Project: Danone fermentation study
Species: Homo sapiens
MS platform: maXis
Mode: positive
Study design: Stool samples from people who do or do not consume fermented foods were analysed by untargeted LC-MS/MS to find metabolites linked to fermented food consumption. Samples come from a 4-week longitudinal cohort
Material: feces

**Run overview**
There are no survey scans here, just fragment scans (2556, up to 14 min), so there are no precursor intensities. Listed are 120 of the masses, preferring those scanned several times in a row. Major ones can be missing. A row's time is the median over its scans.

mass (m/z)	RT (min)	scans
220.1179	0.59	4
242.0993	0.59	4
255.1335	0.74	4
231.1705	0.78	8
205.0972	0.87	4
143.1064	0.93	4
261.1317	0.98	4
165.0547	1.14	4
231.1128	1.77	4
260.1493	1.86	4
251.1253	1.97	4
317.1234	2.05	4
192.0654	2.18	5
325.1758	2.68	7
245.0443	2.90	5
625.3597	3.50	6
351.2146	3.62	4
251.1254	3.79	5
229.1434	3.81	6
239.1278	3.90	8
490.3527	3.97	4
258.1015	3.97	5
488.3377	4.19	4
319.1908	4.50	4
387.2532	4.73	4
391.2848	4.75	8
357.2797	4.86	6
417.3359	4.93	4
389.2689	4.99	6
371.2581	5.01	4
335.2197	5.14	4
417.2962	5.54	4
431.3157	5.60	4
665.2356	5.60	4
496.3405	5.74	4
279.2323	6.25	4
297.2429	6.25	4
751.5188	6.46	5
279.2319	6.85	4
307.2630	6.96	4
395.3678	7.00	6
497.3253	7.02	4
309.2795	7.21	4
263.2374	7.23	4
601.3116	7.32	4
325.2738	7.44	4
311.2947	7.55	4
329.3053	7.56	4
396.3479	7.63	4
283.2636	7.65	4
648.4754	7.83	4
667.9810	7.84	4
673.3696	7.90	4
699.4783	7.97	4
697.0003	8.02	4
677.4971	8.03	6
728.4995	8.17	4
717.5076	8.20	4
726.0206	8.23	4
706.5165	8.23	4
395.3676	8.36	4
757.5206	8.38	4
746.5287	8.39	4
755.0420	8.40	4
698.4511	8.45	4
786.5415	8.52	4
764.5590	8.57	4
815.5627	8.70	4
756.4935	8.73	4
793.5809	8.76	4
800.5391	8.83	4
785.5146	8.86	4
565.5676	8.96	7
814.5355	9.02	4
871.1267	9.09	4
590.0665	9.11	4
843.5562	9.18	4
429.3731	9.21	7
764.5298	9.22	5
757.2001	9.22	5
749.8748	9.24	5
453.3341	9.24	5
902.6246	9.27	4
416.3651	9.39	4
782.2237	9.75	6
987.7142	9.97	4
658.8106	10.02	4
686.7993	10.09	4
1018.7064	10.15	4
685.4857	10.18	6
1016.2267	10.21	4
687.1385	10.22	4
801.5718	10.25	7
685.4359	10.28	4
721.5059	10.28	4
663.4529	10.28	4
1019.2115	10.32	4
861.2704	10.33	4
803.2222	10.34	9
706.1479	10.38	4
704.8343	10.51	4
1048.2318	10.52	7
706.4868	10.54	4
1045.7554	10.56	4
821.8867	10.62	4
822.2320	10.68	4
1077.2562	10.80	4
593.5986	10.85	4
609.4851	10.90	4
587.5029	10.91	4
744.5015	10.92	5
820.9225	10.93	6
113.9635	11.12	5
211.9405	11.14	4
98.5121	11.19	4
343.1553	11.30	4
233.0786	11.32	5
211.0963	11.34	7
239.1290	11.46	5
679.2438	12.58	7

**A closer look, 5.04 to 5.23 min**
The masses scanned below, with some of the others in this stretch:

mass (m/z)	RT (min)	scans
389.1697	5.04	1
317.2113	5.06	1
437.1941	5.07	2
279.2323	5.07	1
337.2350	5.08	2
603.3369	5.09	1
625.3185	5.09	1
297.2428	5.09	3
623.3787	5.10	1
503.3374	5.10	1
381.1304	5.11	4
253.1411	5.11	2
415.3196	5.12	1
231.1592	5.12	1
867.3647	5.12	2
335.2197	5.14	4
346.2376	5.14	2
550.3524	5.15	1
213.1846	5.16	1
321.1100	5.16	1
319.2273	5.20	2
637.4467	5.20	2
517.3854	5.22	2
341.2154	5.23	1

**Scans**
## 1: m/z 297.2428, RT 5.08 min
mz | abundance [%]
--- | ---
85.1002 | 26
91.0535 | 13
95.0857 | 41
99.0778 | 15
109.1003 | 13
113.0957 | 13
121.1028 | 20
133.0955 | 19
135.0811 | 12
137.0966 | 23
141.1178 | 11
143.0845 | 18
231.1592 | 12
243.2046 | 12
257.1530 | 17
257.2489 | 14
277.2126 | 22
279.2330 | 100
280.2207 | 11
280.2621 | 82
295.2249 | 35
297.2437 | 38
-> Ion formula C18H33O3+; adduct and structure open.

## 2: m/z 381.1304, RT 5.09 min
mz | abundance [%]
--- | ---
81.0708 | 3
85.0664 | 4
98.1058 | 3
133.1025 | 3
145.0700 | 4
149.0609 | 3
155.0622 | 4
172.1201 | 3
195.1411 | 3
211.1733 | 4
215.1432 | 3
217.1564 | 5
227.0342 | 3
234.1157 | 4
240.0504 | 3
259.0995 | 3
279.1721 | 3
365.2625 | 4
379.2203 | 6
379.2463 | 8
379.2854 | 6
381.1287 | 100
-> Best ion formula, uncertain: C20H22NaO6+. A better scan would help confirm this.

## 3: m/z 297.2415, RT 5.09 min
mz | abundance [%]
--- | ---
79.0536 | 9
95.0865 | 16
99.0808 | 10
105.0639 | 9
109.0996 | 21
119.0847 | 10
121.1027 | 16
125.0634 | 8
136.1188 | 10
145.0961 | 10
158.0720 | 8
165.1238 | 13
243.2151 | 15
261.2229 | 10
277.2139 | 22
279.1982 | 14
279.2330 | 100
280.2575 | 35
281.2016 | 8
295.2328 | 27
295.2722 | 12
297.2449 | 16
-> Best ion formula, uncertain: C18H33O3+.

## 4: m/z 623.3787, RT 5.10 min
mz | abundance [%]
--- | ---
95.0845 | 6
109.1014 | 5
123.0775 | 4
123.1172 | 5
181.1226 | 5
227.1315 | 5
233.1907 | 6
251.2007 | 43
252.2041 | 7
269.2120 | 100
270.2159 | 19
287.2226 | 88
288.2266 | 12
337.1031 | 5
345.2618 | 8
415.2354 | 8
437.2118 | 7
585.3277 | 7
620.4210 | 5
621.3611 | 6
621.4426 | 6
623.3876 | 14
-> Best ion formula, uncertain: C34H55O10+. Confidence 0.59.
Assigned peaks: 95.0845 C7H11+; 109.1014 C8H13+; 123.1172 C9H15+; 181.1226 C11H17O2+; 233.1907 C16H25O+; 251.2007 C16H27O2+; 269.2120 C16H29O3+; 287.2226 C16H31O4+; 345.2618 C19H37O5+

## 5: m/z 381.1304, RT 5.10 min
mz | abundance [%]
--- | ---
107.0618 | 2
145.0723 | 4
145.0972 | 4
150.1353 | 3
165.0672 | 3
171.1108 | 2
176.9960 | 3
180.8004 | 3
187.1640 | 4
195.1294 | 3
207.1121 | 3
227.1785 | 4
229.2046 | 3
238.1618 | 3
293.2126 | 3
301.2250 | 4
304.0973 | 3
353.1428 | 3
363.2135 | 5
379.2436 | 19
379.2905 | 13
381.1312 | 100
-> Best ion formula, uncertain: C20H22NaO6+. A better scan would help confirm this.

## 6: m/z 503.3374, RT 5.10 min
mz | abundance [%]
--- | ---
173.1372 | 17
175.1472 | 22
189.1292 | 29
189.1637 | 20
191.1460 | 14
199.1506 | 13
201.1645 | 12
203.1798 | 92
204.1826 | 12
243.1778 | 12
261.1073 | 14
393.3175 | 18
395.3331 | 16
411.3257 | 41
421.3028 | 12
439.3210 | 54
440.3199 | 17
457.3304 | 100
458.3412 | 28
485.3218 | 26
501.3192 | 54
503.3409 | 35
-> Likely Medicagenic acid, CC1(C)CCC2(C(=O)O)CCC3(C)C(=CCC4C5(C)CC(O)C(O)C(C)(C(=O)O)C5CCC43C)C2C1 or a close isomer (C30H46O6, [M+H]+). Confidence 0.72.
Ranked candidates for C30H46O6 [M+H]+: Medicagenic acid, CC1(C)CCC2(C(=O)O)CCC3(C)C(=CCC4C5(C)CC(O)C(O)C(C)(C(=O)O)C5CCC43C)C2C1, p=0.46; CC1CCC2(C(=O)O)CCC3(C(=O)O)C(=CCC4C5(C)CC(O)C(O)C(C)(C)C5CCC43C)C2C1C, p=0.05; CC1CCC2(C(=O)O)CCC3(C)C(=CCC4C5(C)CC(O)C(O)C(C)(C(=O)O)C5CCC43C)C2C1C (in silico), p=0.03; other, p=0.46
Assigned peaks: 175.1472 C13H19+; 189.1637 C14H21+; 201.1645 C15H21+; 203.1798 C15H23+; 411.3257 C28H43O2+ (loss of C2H4O4); 439.3210 C29H43O3+ (loss of CH2O2 + H2O); 457.3304 C29H45O4+ (loss of CH2O2); 503.3409 C30H47O6+ precursor

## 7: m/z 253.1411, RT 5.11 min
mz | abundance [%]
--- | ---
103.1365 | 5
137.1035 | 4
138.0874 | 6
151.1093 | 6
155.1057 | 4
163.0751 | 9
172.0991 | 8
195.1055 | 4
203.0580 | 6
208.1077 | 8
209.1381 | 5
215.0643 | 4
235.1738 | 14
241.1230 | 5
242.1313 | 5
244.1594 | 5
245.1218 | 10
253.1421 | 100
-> Ion formula C12H22NaO4+; adduct and structure open. Another ion of the same compound would help confirm this.

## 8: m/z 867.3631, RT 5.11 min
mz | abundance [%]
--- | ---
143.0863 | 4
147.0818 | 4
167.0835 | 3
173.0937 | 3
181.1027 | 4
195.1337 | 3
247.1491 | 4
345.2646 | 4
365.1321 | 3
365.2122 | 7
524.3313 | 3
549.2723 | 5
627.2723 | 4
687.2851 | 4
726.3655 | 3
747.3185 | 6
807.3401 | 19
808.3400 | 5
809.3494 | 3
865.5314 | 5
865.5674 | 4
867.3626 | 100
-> Best ion formula, uncertain: C40H60NaO19+. Confidence 0.55.
Assigned peaks: 143.0863 C11H11+; 173.0937 C10H14NaO+; 247.1491 C19H19+; 345.2646 C19H37O5+; 365.1321 C29H17+; 365.2122 C24H29O3+; 549.2723 C22H45O15+; 627.2723 C23H47O19+; 807.3401 C38H56NaO17+ (loss of C2H4O2); 867.3626 C40H60NaO19+ precursor

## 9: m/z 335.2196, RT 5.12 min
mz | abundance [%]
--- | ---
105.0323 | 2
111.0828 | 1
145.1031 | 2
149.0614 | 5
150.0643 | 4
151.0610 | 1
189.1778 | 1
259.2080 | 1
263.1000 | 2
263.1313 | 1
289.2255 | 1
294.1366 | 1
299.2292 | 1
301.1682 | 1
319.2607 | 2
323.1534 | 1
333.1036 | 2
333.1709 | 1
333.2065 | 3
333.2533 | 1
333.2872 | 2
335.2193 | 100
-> Ion formula C18H32NaO4+; adduct and structure open. A better scan would help confirm this.

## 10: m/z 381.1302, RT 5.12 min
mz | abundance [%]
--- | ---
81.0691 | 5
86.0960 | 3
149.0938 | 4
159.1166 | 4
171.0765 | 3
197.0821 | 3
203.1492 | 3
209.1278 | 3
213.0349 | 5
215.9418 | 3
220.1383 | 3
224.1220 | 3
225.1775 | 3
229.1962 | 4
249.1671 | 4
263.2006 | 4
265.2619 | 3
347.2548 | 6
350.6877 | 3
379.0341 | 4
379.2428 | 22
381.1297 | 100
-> By mass alone: 171.0765 C7H11N2O3+, 159.1166 C12H15+, 86.0960 C5H12N+, 81.0691 C6H9+. No confident formula. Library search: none.

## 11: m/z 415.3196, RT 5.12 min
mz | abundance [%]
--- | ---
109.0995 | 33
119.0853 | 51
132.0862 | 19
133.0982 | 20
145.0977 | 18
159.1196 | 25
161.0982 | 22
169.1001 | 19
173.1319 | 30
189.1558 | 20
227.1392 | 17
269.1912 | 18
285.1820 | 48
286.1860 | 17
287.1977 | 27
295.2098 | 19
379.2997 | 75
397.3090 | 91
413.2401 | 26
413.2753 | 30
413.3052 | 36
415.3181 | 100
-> Ion formula C27H43O3+; adduct and structure open.

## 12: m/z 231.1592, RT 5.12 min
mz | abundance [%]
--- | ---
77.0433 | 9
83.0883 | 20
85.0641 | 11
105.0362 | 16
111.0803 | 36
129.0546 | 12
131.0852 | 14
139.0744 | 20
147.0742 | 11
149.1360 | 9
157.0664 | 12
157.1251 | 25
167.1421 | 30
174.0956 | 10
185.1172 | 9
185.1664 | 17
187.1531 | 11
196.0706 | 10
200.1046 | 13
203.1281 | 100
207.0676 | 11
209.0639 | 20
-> Likely formula C12H22O4 ([M+H]+, ion C12H23O4+). Confidence 0.96. Class: Fatty Acyls.
Ranked candidates for C12H22O4 [M+H]+: Diethyl suberate, CCOC(=O)CCCCCCC(=O)OCC, p=0.39; other, p=0.61
Assigned peaks: 85.0641 C5H9O+; 111.0803 C7H11O+; 129.0546 C6H9O3+; 131.0852 C10H11+; 167.1421 C11H19O+ (loss of CH2O2 + H2O); 185.1172 C10H17O3+ (loss of C2H6O); 203.1281 C10H19O4+ (loss of C2H4)

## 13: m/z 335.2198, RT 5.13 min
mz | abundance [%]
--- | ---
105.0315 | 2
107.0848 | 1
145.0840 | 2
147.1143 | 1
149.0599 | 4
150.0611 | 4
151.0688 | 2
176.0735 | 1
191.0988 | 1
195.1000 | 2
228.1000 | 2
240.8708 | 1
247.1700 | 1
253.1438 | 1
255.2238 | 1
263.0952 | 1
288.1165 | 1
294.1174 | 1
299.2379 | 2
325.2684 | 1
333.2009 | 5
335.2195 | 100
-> Best ion formula, uncertain: C18H32NaO4+.

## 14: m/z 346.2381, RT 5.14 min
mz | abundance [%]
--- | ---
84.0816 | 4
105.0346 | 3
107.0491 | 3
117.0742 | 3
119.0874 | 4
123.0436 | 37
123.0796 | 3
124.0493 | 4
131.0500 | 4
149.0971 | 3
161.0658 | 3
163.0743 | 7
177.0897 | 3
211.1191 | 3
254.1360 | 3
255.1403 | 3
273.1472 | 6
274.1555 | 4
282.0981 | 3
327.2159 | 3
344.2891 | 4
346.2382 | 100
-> Best ion formula, uncertain: C21H32NO3+. Confidence 0.89.
Assigned peaks: 84.0816 C5H10N+; 107.0491 C7H7O+; 123.0436 C7H7O2+; 123.0796 C8H11O+; 163.0743 C10H11O2+; 273.1472 C17H21O3+ (loss of C4H11N); 346.2382 C21H32NO3+ precursor

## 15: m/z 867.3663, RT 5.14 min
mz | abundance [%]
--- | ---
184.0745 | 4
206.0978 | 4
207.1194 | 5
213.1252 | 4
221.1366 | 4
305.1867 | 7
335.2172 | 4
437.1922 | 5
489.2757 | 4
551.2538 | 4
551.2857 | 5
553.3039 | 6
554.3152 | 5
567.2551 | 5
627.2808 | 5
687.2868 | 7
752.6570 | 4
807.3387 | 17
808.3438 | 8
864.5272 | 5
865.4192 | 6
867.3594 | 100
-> Best ion formula, uncertain: C40H60NaO19+. A better scan would help confirm this.

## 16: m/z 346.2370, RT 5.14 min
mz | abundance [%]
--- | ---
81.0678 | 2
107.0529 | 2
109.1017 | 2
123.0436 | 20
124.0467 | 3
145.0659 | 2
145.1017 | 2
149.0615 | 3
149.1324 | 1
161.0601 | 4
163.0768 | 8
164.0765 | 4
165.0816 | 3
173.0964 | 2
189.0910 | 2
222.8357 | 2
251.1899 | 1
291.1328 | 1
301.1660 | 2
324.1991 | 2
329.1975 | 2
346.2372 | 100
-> Best ion formula, uncertain: C21H32NO3+. Confidence 0.81.
Assigned peaks: 109.1017 C8H13+; 123.0436 C7H7O2+; 145.1017 C11H13+; 149.1324 C11H17+; 161.0601 C10H9O2+; 173.0964 C12H13O+; 189.0910 C12H13O2+; 346.2372 C21H32NO3+ precursor

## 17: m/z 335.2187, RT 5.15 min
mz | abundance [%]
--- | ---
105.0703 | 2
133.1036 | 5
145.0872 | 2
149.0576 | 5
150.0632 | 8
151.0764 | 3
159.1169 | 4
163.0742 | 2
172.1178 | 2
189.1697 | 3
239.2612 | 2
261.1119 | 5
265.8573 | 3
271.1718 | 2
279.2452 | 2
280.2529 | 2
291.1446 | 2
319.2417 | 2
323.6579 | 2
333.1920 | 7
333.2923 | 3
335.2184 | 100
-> Best ion formula, uncertain: C18H32NaO4+. A better scan would help confirm this.

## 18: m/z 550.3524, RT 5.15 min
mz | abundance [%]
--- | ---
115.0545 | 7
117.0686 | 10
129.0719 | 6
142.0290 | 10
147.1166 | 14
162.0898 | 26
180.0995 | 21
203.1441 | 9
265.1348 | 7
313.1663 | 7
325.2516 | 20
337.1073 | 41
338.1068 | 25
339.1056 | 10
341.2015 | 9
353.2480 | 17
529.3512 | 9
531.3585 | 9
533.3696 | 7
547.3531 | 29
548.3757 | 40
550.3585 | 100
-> By mass alone: 147.1166 C11H15+, 115.0545 C9H7+. No confident formula. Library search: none.

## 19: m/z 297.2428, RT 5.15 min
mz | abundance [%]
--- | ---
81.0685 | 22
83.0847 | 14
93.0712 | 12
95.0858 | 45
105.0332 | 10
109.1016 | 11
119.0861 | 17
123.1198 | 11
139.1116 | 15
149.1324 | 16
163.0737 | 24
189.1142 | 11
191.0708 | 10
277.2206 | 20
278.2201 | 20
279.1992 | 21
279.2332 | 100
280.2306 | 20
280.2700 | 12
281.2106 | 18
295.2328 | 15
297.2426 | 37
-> Ion formula C18H33O3+; adduct and structure open.

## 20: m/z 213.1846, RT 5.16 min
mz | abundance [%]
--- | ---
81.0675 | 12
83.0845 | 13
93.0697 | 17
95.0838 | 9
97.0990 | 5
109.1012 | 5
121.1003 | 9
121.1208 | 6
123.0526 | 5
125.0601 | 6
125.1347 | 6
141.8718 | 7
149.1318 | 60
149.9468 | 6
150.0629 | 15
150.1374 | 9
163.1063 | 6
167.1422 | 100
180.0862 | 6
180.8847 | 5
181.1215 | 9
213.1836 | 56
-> Likely formula C13H24O2 ([M+H]+, ion C13H25O2+). Confidence 0.92.
Assigned peaks: 83.0845 C6H11+; 93.0697 C7H9+; 109.1012 C8H13+; 149.1318 C11H17+; 167.1422 C11H19O+ (loss of C2H6O); 213.1836 C13H25O2+ precursor

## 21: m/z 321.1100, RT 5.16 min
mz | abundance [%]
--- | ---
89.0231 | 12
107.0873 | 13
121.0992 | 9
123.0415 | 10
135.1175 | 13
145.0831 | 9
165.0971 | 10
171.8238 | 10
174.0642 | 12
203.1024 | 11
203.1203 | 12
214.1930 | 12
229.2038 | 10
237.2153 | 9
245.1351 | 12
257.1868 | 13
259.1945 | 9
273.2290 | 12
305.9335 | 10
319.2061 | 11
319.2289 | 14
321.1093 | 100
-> Best ion formula, uncertain: C18H18NaO4+.

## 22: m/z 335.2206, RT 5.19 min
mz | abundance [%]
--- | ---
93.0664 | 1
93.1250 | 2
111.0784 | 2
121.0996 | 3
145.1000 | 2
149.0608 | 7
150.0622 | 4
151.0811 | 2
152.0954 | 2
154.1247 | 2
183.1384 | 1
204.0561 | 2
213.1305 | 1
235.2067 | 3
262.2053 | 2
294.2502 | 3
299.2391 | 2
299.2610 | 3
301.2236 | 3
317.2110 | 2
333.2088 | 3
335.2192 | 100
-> Best ion formula, uncertain: C18H32NaO4+. A better scan would help confirm this.

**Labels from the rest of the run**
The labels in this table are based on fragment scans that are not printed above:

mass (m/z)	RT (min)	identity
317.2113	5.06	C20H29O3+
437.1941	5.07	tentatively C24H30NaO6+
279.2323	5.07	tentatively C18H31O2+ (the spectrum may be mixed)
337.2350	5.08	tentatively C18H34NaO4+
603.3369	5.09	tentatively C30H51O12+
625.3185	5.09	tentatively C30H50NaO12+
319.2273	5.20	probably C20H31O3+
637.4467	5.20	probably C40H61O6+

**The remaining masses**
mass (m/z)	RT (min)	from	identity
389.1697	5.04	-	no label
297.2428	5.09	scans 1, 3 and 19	probably C18H33O3+
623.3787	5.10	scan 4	tentatively C34H55O10+
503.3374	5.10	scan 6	likely Medicagenic acid or an isomer, C30H46O6 [M+H]+
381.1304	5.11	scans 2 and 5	tentatively C20H22NaO6+
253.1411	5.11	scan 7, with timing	probably [M+Na]+ of the molecule that gives 231.1592 (C12H22O4)
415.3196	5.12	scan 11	probably C27H43O3+
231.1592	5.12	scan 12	probably C12H22O4 [M+H]+
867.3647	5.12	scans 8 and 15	tentatively C40H60NaO19+
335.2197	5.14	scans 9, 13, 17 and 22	probably C18H32NaO4+
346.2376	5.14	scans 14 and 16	tentatively C21H32NO3+
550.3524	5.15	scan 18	no label
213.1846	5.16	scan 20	probably C13H24O2 [M+H]+
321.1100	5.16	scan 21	tentatively C18H18NaO4+
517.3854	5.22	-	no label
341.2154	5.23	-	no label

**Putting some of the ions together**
- At 5.12 min, 2 masses probably come from one molecule, C12H22O4: 231.1592 [M+H]+ and 253.1411 [M+Na]+.